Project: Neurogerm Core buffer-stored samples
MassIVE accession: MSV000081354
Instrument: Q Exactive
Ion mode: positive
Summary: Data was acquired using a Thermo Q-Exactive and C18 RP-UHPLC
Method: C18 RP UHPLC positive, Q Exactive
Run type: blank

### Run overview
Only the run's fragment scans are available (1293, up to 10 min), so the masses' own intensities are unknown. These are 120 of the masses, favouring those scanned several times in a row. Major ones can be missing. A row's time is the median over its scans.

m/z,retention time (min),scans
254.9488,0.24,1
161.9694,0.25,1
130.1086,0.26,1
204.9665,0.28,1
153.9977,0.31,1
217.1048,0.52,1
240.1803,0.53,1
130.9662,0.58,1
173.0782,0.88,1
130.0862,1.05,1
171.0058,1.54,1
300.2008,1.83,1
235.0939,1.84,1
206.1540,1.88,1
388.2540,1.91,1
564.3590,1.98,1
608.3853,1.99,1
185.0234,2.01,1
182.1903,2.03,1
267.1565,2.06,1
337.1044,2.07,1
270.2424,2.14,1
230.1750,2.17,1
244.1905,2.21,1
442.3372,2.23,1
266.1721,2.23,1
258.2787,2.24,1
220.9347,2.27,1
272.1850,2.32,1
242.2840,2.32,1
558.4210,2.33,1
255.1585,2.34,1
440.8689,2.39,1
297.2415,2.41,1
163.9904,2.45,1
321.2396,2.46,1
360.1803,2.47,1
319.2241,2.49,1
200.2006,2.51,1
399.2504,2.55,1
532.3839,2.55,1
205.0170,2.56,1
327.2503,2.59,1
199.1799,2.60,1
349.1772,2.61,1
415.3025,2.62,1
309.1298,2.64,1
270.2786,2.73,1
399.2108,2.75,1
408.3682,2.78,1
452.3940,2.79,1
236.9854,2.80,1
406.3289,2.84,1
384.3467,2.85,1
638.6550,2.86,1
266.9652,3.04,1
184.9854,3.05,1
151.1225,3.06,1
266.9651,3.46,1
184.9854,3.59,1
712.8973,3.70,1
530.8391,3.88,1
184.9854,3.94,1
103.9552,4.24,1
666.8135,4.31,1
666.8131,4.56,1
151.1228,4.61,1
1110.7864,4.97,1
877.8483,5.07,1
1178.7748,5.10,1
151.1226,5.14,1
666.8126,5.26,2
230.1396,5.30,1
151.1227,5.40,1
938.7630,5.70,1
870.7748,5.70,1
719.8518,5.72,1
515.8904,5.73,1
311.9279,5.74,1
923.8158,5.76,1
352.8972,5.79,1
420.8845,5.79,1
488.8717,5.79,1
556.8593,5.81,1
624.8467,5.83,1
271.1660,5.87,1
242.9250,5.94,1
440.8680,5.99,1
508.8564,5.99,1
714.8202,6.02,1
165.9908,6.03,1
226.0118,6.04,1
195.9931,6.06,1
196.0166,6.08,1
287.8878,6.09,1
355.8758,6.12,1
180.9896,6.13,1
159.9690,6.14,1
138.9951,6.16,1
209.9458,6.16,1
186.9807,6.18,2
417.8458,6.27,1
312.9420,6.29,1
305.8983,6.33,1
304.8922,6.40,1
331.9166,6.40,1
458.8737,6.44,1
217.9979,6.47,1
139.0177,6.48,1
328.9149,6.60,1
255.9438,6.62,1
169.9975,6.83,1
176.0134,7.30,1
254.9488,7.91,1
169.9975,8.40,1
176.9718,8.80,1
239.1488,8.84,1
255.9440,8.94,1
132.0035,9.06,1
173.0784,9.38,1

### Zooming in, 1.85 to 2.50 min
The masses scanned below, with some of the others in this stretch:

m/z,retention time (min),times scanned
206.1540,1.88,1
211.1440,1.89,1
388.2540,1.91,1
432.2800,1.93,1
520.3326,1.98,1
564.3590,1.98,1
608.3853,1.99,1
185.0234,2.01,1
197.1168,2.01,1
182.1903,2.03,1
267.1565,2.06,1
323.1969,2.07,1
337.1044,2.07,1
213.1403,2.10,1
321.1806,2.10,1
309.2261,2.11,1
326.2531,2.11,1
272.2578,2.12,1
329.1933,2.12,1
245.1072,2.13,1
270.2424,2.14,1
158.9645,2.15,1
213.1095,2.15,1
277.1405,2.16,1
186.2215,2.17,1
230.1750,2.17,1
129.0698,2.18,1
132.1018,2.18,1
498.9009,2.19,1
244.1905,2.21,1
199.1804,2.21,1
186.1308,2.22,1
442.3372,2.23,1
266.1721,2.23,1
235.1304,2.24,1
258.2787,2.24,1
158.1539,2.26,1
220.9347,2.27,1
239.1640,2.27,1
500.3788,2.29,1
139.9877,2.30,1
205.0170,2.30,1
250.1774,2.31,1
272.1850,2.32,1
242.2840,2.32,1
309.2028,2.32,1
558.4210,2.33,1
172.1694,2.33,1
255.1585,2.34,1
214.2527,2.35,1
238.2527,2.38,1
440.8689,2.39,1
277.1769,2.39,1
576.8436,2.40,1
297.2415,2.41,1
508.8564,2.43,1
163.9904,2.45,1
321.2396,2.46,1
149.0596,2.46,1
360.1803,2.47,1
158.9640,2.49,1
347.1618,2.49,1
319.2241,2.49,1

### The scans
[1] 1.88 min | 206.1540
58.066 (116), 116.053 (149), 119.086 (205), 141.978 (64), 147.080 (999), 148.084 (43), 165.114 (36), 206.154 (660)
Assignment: The ion is C13H20NO+.
Structure candidates, most likely first: CC(=O)c1ccc(CC[N+](C)(C)C)cc1 as [M]+ (in silico): 0.13; CCCNC1CCc2c(O)cccc2C1 as [M+H]+: 0.13; none of these: 0.74
Fragment ions: 206.154 C13H20NO+ precursor; 147.080 C10H11O+ (C3H9N lost); 119.086 C9H11+ (C4H9NO lost); 58.066 C3H8N+ (C10H12O lost)

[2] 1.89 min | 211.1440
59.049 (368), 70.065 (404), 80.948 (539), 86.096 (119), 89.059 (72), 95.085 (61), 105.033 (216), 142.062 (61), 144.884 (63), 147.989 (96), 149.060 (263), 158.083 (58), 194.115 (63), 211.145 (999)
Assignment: The ion is C11H19N2O2+. Class: Carboxylic acids and derivatives.
Fragment ions: 211.145 C11H19N2O2+ precursor; 105.033 C7H5O+; 95.085 C7H11+ (C4H8N2O2 lost); 86.096 C5H12N+ (C6H7NO2 lost); 70.065 C4H8N+ (C7H11NO2 lost); 59.049 C3H7O+ (C8H12N2O lost)

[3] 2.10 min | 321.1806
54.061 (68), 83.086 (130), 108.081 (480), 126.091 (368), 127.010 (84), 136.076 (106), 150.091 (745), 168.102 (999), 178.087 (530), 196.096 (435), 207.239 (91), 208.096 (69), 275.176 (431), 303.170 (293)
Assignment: C17H25N2O4+; most likely C17H24N2O4 as [M+H]+. No structure assigned.
Fragment ions: 303.170 C17H23N2O3+ (H2O lost); 275.176 C16H23N2O2+ (CH2O2 lost); 208.096 C11H14NO3+ (C6H11NO lost); 196.096 C10H14NO3+ (C7H11NO lost); 168.102 C9H14NO2+ (C8H11NO2 lost); 150.091 C9H12NO+ (C8H13NO3 lost); 136.076 C8H10NO+ (C9H15NO3 lost); 126.091 C7H12NO+ (C10H13NO3 lost); 108.081 C7H10N+; 83.086 C6H11+

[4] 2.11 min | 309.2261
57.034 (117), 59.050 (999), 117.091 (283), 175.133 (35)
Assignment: C15H33O6+; most likely C15H32O6 as [M+H]+. No structure assigned. Class: Organooxygen compounds.
Structure candidates for C15H32O6 [M+H]+, most likely first: PPG (5), CC(O)COC(C)COC(C)COC(C)COC(C)CO: 0.28; CC(O)COCC(C)OC(C)COCC(C)OC(C)CO: 0.08; CC(O)COC(C)COCC(C)OCC(C)OCC(C)O: 0.04; OCCCOCCCOCCCOCCCOCCCO: 0.03; none of these: 0.57
Fragment ions: 117.091 C6H13O2+ (C9H20O4 lost); 59.050 C3H7O+; 57.034 C3H5O+

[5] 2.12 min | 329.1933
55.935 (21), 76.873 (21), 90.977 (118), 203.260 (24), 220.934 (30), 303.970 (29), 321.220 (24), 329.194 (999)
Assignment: The ion is C15H30NaO6+. This ion alone may not settle the call.

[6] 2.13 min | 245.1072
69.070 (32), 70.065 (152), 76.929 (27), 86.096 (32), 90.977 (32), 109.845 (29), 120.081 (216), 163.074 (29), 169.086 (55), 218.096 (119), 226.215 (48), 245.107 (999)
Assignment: Best ion formula, uncertain: C17H13N2+.

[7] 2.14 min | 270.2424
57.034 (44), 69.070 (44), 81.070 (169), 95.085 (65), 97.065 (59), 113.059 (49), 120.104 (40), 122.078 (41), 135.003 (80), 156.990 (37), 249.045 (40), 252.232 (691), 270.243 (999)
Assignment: The ion is C16H32NO2+.
Fragment ions: 270.243 C16H32NO2+ precursor; 252.232 C16H30NO+ (H2O lost); 113.059 C6H9O2+ (C10H23N lost); 97.065 C6H9O+ (C10H23NO lost); 95.085 C7H11+ (C9H21NO2 lost); 81.070 C6H9+ (C10H23NO2 lost); 69.070 C5H9+; 57.034 C3H5O+

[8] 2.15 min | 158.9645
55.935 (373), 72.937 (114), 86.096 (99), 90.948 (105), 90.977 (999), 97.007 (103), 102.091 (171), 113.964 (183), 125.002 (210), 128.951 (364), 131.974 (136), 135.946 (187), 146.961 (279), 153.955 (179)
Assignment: Reads as salt cluster ion.

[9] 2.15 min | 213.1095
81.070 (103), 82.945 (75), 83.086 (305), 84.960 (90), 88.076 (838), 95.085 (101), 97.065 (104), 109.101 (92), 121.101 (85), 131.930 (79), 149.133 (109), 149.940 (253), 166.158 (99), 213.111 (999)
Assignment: Unassigned.

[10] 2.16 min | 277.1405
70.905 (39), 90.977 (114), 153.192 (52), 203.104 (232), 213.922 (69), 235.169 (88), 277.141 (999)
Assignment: Best ion formula, uncertain: C14H22NaO4+.

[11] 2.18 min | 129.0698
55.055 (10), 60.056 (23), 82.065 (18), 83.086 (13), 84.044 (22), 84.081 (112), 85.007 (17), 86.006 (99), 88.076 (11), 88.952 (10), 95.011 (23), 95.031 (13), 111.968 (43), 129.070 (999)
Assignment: Not annotated.

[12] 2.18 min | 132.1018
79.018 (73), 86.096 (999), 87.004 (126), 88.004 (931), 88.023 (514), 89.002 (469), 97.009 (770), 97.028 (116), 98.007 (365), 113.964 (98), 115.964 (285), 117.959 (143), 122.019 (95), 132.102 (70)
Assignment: C6H14NO2+; most likely C6H13NO2 as [M+H]+. No structure assigned. Much of the strong signal is not assigned to this ion.

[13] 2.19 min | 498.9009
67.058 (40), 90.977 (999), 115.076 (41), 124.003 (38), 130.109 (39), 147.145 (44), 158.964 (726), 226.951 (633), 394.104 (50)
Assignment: Reads as salt cluster ion.

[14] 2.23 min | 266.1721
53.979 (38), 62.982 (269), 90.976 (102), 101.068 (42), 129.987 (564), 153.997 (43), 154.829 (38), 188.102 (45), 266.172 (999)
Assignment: The ion is C13H25NNaO3+. This ion alone may not settle the call.

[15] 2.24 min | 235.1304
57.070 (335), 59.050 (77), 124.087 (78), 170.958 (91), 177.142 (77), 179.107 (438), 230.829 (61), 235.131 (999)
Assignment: The ion is C12H20NaO3+. This ion alone may not settle the call.
Fragment ions: 235.131 C12H20NaO3+ precursor; 179.107 C11H15O2+; 59.050 C3H7O+ (C9H13NaO2 lost); 57.070 C4H9+ (C8H11NaO3 lost)

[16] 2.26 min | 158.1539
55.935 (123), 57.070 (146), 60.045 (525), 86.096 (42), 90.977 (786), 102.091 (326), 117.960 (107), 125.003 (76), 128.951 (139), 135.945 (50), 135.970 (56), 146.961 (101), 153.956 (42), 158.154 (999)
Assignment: The ion is C9H20NO+. A better scan would help confirm this.

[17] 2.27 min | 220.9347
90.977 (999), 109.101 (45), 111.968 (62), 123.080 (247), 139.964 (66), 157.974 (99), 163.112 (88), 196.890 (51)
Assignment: Reads as inorganic or metal-containing ion.

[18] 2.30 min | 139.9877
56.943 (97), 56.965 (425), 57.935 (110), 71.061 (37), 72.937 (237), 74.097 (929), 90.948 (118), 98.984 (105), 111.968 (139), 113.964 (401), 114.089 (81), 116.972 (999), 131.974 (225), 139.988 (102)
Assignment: Reads as inorganic or metal-containing ion.

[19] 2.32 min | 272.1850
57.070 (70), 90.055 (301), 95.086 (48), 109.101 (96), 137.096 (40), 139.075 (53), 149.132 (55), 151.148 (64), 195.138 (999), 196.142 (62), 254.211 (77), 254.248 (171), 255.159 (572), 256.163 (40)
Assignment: The ion is C14H26NO4+.
Fragment ions: 255.159 C14H23O4+ (NH3 lost); 195.138 C12H19O2+ (C2H7NO2 lost); 151.148 C11H19+ (C3H7NO4 lost); 149.132 C11H17+ (C3H9NO4 lost); 139.075 C8H11O2+ (C6H15NO2 lost); 109.101 C8H13+ (C6H13NO4 lost); 95.086 C7H11+ (C7H15NO4 lost); 57.070 C4H9+

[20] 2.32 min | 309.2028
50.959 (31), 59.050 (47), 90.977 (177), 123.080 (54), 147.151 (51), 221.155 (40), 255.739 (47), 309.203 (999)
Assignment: Mass differences fit C6H10O5 to 147.151.

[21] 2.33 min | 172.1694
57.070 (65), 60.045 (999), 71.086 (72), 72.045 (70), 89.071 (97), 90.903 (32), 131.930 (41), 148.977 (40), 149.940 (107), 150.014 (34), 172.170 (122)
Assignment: C10H22NO+; most likely C10H21NO as [M+H]+. No structure assigned.
Structure candidates for C10H21NO [M+H]+, most likely first: N-octan-3-ylacetamide, CCCCCC(CC)NC(C)=O: 0.10; none of these: 0.90
Fragment ions: 172.170 C10H22NO+ precursor; 72.045 C3H6NO+ (C7H16 lost); 71.086 C5H11+ (C5H11NO lost); 60.045 C2H6NO+ (C8H16 lost); 57.070 C4H9+ (C6H13NO lost)

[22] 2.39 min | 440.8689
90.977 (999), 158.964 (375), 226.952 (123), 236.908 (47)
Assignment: Reads as inorganic or metal-containing ion.

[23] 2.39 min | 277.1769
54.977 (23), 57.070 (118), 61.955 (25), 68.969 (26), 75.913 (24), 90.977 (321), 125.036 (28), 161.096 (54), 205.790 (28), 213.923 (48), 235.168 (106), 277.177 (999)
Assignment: The ion is C15H26NaO3+. This ion alone may not settle the call.

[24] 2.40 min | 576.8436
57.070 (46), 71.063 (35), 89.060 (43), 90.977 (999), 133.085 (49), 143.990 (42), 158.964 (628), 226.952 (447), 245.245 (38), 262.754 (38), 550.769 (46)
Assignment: Reads as inorganic or metal-containing ion.

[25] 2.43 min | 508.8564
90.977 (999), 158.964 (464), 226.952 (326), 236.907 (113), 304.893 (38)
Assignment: Reads as inorganic or metal-containing ion.

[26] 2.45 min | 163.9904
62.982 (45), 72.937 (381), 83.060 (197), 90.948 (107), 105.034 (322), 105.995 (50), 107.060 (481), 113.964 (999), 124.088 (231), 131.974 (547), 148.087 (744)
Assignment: Reads as inorganic or metal-containing ion.

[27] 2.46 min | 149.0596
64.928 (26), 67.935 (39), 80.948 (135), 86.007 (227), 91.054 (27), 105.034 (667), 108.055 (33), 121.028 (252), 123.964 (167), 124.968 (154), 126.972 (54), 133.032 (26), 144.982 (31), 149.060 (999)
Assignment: Best ion formula, uncertain: C9H9O2+.
Structure candidates, most likely first: 2-Hydroxyethyl benzoate, O=C(OCCO)c1ccccc1 as [M+H-H2O]+: 0.23; Vinyl benzoate, C=COC(=O)c1ccccc1 as [M+H]+: 0.19; none of these: 0.58
Fragment ions: 149.060 C9H9O2+ precursor; 121.028 C7H5O2+ (C2H4 lost); 105.034 C7H5O+ (C2H4O lost)

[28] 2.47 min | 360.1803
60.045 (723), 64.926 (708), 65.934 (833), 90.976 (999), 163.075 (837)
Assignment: Best ion formula, uncertain: C20H26NO5+.

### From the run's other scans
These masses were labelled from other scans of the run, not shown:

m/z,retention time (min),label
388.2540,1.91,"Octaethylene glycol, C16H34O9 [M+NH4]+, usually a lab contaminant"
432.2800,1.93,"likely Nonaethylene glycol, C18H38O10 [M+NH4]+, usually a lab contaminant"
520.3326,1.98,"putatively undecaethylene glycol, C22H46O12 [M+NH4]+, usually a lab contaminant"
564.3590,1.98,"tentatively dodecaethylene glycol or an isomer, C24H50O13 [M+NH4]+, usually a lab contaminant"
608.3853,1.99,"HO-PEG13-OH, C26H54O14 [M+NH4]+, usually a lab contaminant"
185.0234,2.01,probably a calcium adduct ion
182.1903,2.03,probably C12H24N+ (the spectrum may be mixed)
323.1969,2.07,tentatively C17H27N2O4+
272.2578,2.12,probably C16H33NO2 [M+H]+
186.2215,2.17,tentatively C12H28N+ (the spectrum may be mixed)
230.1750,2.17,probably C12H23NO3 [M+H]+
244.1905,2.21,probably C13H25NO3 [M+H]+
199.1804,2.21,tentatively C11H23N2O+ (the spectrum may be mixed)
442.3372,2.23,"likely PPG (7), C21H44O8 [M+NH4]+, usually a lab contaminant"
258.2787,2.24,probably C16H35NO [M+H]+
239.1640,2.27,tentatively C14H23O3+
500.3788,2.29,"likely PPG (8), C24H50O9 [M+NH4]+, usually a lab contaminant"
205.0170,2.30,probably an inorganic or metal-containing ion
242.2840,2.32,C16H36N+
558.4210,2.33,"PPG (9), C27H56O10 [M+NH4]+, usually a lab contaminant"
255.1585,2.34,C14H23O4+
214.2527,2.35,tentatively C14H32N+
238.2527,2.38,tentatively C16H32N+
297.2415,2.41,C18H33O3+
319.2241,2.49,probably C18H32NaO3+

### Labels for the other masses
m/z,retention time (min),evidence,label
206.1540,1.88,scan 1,C13H20NO+
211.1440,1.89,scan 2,C11H19N2O2+
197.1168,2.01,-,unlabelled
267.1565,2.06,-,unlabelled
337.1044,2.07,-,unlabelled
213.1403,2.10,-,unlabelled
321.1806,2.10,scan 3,probably C17H24N2O4 [M+H]+
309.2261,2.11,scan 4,probably C15H32O6 [M+H]+
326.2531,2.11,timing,probably [M+NH4]+ of the molecule that gives 309.2261 (C15H32O6)
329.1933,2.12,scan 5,probably C15H30NaO6+
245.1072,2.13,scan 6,tentatively C17H13N2+
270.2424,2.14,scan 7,C16H32NO2+
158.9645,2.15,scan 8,probably a salt cluster ion
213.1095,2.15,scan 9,unlabelled
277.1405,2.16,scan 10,tentatively C14H22NaO4+
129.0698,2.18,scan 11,unlabelled
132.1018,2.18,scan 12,probably C6H13NO2 [M+H]+ (the spectrum may be mixed)
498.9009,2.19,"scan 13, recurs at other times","probably a salt cluster ion (perhaps background, or a peak's tail)"
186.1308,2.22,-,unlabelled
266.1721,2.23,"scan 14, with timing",probably [M+Na]+ of the molecule that gives 244.1905 (C13H25NO3)
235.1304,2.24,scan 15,probably C12H20NaO3+
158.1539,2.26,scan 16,probably C9H20NO+
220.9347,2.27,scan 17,probably an inorganic or metal-containing ion
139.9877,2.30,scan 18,probably an inorganic or metal-containing ion
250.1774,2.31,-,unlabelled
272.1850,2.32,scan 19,C14H26NO4+
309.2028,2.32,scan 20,unlabelled
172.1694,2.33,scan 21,probably C10H21NO [M+H]+
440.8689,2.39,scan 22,probably an inorganic or metal-containing ion
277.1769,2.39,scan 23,probably C15H26NaO3+
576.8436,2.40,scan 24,probably an inorganic or metal-containing ion
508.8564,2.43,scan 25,probably an inorganic or metal-containing ion
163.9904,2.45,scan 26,probably an inorganic or metal-containing ion
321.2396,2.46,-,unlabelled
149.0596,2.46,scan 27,tentatively C9H9O2+
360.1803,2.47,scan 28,tentatively C20H26NO5+
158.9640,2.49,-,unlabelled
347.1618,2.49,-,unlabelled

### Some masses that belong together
- At 2.11 min, 2 masses probably come from one molecule, C15H32O6: 309.2261 [M+H]+ and 326.2531 [M+NH4]+.
- At 2.21 min, 2 masses probably come from one molecule, C13H25NO3: 244.1905 [M+H]+ and 266.1721 [M+Na]+.